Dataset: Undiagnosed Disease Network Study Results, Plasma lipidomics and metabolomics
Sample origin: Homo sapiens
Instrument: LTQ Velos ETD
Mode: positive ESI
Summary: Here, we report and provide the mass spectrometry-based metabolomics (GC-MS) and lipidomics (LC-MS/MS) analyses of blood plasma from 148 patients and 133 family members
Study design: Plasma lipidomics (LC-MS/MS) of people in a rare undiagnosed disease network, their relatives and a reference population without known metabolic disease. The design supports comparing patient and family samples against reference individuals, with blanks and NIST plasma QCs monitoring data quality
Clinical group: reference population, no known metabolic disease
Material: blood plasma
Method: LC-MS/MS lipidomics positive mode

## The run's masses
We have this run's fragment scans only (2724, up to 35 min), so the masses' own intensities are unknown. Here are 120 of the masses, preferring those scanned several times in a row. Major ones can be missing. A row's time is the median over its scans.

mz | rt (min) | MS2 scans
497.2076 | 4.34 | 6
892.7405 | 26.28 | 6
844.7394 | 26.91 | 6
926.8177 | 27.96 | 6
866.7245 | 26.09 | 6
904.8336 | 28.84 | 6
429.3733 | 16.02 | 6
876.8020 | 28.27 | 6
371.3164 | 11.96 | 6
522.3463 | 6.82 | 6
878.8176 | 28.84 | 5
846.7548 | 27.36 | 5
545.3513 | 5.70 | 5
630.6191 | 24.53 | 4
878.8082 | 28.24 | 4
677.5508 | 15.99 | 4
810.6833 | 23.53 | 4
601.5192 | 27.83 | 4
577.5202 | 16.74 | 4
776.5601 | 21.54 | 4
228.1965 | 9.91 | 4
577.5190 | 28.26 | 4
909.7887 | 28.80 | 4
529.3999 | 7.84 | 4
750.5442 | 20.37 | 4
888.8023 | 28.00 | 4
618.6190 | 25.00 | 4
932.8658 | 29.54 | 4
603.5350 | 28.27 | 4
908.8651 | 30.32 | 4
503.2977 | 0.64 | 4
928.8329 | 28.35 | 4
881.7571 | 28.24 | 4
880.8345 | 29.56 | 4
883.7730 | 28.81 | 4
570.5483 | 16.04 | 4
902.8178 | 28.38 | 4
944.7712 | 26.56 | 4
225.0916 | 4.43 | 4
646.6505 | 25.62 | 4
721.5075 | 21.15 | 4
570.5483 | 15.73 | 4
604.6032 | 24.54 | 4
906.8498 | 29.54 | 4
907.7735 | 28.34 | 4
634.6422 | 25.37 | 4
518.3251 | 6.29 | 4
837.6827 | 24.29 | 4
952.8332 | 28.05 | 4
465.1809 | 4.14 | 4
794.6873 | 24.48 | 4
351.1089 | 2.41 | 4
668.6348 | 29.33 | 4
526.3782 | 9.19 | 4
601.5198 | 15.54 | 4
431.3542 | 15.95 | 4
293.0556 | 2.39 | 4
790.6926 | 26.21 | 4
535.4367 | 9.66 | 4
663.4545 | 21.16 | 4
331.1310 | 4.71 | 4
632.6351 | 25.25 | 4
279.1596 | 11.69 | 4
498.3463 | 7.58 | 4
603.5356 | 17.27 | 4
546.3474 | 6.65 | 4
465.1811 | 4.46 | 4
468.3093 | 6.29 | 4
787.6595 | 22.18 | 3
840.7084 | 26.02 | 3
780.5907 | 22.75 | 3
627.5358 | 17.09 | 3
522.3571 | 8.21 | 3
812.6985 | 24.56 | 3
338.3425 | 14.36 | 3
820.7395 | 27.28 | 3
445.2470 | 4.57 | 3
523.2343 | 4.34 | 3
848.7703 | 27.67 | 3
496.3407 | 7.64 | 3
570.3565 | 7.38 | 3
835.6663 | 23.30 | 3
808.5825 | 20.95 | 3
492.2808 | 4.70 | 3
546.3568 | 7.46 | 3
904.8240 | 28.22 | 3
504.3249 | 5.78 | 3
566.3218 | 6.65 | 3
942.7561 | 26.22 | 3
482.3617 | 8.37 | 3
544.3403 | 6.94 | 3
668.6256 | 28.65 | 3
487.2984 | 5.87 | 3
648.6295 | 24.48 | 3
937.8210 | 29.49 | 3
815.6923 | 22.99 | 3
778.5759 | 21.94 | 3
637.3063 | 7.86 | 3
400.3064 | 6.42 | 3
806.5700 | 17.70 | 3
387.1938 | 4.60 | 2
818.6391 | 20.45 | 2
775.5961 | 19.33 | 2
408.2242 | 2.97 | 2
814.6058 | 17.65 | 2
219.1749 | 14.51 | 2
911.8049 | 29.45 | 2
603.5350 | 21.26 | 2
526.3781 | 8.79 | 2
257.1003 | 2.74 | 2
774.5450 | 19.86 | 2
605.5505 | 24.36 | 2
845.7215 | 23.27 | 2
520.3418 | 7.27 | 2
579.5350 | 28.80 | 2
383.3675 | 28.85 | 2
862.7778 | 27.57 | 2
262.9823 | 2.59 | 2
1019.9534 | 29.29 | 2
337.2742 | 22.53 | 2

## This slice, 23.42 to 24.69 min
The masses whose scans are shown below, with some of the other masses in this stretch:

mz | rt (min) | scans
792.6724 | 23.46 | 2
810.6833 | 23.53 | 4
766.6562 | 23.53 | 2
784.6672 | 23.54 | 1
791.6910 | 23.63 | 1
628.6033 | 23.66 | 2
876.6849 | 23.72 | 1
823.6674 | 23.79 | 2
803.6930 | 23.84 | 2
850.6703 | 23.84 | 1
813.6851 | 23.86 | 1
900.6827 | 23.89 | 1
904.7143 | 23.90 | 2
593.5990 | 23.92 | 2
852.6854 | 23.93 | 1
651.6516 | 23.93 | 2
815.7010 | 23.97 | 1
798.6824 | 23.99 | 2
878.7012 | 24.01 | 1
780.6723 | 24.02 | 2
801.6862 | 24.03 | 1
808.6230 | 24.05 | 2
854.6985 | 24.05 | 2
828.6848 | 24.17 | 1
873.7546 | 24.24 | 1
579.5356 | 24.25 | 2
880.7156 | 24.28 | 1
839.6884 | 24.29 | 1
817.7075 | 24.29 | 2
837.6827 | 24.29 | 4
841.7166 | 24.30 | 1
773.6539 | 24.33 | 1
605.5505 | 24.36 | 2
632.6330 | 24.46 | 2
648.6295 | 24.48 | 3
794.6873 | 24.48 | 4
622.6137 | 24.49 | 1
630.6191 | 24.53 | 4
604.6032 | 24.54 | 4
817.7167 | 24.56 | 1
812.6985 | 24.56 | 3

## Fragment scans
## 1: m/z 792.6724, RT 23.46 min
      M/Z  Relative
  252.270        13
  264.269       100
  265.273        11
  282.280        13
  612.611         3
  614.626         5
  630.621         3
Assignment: Likely the lipid HexCer 42:2;O2 (C48H91NO8, [M+H-H2O]+). Confidence 0.82.
Assigned peaks: 252.270 = C17H34N+ | 264.269 = C18H34N+ | 282.280 = C18H36NO+ | 614.626 = C42H80NO+

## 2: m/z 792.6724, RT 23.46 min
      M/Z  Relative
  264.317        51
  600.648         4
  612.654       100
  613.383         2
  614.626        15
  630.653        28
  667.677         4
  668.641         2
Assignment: The ion is C48H90NO7+. This scan alone may not settle the call.

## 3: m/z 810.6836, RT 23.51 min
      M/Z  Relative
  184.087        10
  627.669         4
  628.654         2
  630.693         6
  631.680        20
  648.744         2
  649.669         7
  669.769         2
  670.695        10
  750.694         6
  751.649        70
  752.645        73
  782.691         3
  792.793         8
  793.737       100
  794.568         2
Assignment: The ion is C48H92NO8+. Confidence 0.98. Class: Sphingolipids. This scan alone may not settle the call.
Assigned peaks: 630.693 = C44H88N+ | 649.669 = C47H85+ | 751.649 = C46H87O7+ | 752.645 = C45H86NO7+

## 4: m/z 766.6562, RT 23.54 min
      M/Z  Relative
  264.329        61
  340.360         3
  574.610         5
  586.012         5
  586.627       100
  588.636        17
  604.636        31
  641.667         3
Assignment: The ion is C46H88NO7+. This scan alone may not settle the call.

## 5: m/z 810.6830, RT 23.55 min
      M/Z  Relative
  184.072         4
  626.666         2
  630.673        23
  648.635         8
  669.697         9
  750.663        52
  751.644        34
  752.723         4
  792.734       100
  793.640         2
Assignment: Tentative composition C48H92NO8+. This scan alone may not settle the call.

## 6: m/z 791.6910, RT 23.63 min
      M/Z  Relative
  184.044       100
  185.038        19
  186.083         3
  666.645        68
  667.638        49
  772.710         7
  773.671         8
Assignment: Tentative composition C45H94N2O6P+. The selected precursor is its M+2 isotope peak. Confidence 0.51.

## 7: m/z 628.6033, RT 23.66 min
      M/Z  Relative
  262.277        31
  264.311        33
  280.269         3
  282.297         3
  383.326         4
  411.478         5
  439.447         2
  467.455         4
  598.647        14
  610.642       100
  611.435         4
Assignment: The ion is C42H78NO2+. This scan alone may not settle the call. Much of the strong signal is not assigned to this ion.

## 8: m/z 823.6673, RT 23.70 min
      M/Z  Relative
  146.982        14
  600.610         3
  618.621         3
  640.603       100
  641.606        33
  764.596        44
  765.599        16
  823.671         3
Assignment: Ion C46H93N2NaO6P+, likely [M+Na]+ of C46H93N2O6P; structure open. Confidence 0.90. Class: Sphingolipids.
Assigned peaks: 146.982 = C2H5NaO4P+ | 764.596 = C43H84NNaO6P+ | 823.671 = precursor

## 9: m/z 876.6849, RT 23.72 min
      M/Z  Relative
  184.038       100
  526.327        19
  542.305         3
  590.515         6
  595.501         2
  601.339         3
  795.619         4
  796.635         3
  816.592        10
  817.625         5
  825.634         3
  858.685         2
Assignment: Tentative composition C52H95NO7P+. This scan alone may not settle the call.

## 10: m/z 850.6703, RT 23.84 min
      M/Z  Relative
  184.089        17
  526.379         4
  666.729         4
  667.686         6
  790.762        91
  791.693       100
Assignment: Tentative composition C50H93NO7P+.

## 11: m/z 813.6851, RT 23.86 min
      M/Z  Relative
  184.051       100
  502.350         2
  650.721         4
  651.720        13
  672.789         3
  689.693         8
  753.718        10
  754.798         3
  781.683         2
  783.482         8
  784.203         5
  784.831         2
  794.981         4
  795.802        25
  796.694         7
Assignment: Likely the lipid SM 42:2;O2 (C47H93N2O6P, [M+H]+). This scan alone may not settle the call. Confidence 0.75.
Assigned peaks: 184.051 = C12H8O2+• | 689.693 = C45H89N2O2+

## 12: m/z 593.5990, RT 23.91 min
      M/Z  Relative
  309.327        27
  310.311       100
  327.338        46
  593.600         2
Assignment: Likely CCCCCCCCCCCCCCCCCC(=O)NCCNC(=O)CCCCCCCCCCCCCCCCC or a close isomer (C38H76N2O2, [M+H]+). Confidence 0.75. Class: Fatty Acyls.
Assigned peaks: 309.327 = C20H41N2+ | 310.311 = C20H40NO+ | 327.338 = C20H43N2O+ | 593.600 = precursor

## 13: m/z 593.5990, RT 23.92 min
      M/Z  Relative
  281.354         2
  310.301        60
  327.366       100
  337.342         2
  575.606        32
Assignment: The ion is C38H77N2O2+. This scan alone may not settle the call. Much of the strong signal is not assigned to this ion.

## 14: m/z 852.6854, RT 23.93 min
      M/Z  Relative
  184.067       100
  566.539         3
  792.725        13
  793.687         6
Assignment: Tentative composition C50H95NO7P+. This scan alone may not settle the call.

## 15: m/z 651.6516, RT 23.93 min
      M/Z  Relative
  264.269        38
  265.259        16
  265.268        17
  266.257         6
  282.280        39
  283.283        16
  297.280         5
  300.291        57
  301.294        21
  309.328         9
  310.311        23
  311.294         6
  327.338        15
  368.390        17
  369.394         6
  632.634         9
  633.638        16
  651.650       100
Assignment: Reads as inorganic or metal-containing ion. This scan alone may not settle the call. Confidence 0.78.

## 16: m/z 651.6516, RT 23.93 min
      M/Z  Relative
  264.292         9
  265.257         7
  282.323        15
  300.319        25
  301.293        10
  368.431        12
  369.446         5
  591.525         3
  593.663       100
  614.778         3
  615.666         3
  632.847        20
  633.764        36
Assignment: Reads as inorganic or metal-containing ion. This scan alone may not settle the call. Confidence 0.78.

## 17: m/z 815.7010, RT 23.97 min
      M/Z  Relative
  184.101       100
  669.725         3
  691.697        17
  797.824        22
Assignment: Likely the lipid SM 42:1;O2 (C47H95N2O6P, [M+H]+). This scan alone may not settle the call. Confidence 0.72.
Assigned peaks: 691.697 = C46H91O3+

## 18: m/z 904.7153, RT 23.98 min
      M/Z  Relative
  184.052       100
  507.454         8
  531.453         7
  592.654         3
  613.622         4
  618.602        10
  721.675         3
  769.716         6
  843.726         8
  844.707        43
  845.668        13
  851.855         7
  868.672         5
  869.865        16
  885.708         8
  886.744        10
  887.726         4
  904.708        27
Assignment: Tentatively the lipid PC O-46:6 (C54H98NO7P, [M+H]+). This scan alone may not settle the call. Confidence 0.70.
Assigned peaks: 507.454 = C29H64O4P+ | 531.453 = C31H64O4P+ | 845.668 = C51H92NO6P+• | 904.708 = precursor

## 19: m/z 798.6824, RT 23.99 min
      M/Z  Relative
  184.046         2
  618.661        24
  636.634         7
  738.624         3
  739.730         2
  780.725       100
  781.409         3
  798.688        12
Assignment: The ion is C47H92NO8+. This scan alone may not settle the call. Much of the strong signal is not assigned to this ion.

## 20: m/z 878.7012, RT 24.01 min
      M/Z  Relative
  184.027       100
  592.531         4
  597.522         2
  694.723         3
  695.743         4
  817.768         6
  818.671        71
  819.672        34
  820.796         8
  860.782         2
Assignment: Tentative composition C52H97NO7P+. This scan alone may not settle the call.

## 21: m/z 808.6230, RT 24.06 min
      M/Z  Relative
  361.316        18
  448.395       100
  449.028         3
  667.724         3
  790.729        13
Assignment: The ion is C47H87NO7P+. This scan alone may not settle the call.

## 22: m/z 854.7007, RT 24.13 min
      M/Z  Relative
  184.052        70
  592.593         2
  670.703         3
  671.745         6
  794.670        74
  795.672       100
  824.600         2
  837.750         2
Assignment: Tentative composition C50H97NO7P+. This scan alone may not settle the call. Much of the strong signal is not assigned to this ion.

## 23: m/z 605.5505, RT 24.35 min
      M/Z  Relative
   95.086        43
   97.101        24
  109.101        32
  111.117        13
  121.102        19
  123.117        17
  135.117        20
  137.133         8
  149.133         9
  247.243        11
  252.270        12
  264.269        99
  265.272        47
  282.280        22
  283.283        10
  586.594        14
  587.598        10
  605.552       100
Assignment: Tentative composition C39H73O4+. This scan alone may not settle the call.

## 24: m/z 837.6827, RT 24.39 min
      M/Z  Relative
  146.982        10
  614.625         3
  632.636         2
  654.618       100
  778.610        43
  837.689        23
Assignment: Likely the lipid SM 42:1;O2 (C47H95N2O6P, [M+Na]+). Confidence 0.83.
Assigned peaks: 146.982 = C2H5NaO4P+ | 778.610 = C44H86NNaO6P+ | 837.689 = precursor

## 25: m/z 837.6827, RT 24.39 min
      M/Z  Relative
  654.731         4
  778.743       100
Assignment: The ion is C47H95N2NaO6P+. This scan alone may not settle the call. Much of the strong signal is not assigned to this ion.

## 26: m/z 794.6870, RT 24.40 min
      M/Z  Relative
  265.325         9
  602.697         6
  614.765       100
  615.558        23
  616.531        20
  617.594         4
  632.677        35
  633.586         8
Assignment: The ion is C48H92NO7+. This scan alone may not settle the call. Much of the strong signal is not assigned to this ion.

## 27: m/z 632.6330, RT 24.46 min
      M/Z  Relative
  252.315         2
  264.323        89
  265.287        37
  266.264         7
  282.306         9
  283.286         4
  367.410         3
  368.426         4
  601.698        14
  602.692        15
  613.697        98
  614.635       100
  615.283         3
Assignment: The ion is C42H82NO2+. This scan alone may not settle the call. Much of the strong signal is not assigned to this ion.

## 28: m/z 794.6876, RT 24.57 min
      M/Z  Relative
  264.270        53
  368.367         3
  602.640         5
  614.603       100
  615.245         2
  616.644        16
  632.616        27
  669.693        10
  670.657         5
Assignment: Likely the lipid HexCer 42:1;O2 (C48H93NO8, [M+H-H2O]+). This scan alone may not settle the call. Confidence 0.86.
Assigned peaks: 264.270 = C18H34N+ | 614.603 = C42H78O2+• | 632.616 = C45H78N+ | 669.693 = C47H89O+

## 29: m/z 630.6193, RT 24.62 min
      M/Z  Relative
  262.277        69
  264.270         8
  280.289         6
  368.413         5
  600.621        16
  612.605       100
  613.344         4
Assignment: Tentative composition C42H80NO2+. This scan alone may not settle the call.

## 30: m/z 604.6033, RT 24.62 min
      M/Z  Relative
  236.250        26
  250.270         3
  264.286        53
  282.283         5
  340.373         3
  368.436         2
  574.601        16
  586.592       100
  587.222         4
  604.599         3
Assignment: Likely the lipid Cer 40:1;O2 (C40H79NO3, [M+H-H2O]+). This scan alone may not settle the call. Confidence 0.81.
Assigned peaks: 586.592 = C40H76NO+ | 604.599 = precursor

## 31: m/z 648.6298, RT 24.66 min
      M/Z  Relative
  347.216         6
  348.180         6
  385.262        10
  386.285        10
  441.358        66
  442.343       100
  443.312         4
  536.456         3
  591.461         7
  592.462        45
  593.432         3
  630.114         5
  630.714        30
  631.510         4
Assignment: The ion is C42H82NO3+. This scan alone may not settle the call.

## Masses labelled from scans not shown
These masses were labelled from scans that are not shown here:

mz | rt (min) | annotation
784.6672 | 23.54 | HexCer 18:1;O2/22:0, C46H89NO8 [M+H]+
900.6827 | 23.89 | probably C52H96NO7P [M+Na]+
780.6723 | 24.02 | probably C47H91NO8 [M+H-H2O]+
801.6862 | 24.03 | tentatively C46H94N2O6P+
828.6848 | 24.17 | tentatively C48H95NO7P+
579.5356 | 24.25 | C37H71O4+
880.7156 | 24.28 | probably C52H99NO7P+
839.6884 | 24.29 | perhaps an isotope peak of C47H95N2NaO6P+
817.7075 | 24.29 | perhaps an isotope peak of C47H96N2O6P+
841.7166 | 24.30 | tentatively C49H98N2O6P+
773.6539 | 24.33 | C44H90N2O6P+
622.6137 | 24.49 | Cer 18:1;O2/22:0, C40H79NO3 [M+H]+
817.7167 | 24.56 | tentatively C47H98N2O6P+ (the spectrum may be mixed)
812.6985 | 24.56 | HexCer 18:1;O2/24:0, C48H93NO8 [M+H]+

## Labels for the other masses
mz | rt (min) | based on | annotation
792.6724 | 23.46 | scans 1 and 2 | likely HexCer 42:2;O2, C48H91NO8 [M+H-H2O]+
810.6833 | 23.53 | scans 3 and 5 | probably C48H92NO8+
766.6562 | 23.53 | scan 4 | probably C46H88NO7+
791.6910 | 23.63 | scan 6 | perhaps an isotope peak of C45H94N2O6P+
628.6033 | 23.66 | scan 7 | probably C42H78NO2+ (the spectrum may be mixed)
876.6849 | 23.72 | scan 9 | tentatively C52H95NO7P+
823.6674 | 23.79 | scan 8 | probably C46H93N2O6P [M+Na]+
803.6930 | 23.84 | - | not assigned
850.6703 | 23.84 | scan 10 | tentatively C50H93NO7P+
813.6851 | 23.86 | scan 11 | likely SM 42:2;O2, C47H93N2O6P [M+H]+
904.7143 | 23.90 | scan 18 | tentatively PC O-46:6, C54H98NO7P [M+H]+
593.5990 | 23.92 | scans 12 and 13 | likely CCCCCCCCCCCCCCCCCC(=O)NCCNC(=O)CCCCCCCCCCCCCCCCC or an isomer, C38H76N2O2 [M+H]+, usually a lab contaminant
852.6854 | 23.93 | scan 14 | tentatively C50H95NO7P+
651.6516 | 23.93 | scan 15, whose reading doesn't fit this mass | not assigned
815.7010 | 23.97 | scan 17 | likely SM 42:1;O2, C47H95N2O6P [M+H]+
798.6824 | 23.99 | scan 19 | probably C47H92NO8+ (the spectrum may be mixed)
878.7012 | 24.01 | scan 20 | tentatively C52H97NO7P+
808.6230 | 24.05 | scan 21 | probably C47H87NO7P+
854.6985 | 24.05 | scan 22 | tentatively C50H97NO7P+ (the spectrum may be mixed)
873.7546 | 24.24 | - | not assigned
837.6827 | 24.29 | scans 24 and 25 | likely SM 42:1;O2, C47H95N2O6P [M+Na]+
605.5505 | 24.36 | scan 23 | tentatively C39H73O4+
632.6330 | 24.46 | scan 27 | probably C42H82NO2+ (the spectrum may be mixed)
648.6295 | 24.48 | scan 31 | probably C42H82NO3+
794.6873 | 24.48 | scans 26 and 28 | likely HexCer 42:1;O2, C48H93NO8 [M+H-H2O]+
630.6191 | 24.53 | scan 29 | tentatively C42H80NO2+
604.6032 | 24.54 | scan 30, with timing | probably [M+H-H2O]+ of the molecule that gives 622.6137 (Cer 18:1;O2/22:0)

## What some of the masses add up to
- At 24.49 min, 2 masses probably come from one molecule, Cer 18:1;O2/22:0 (C40H79NO3): 622.6137 [M+H]+ and 604.6032 [M+H-H2O]+.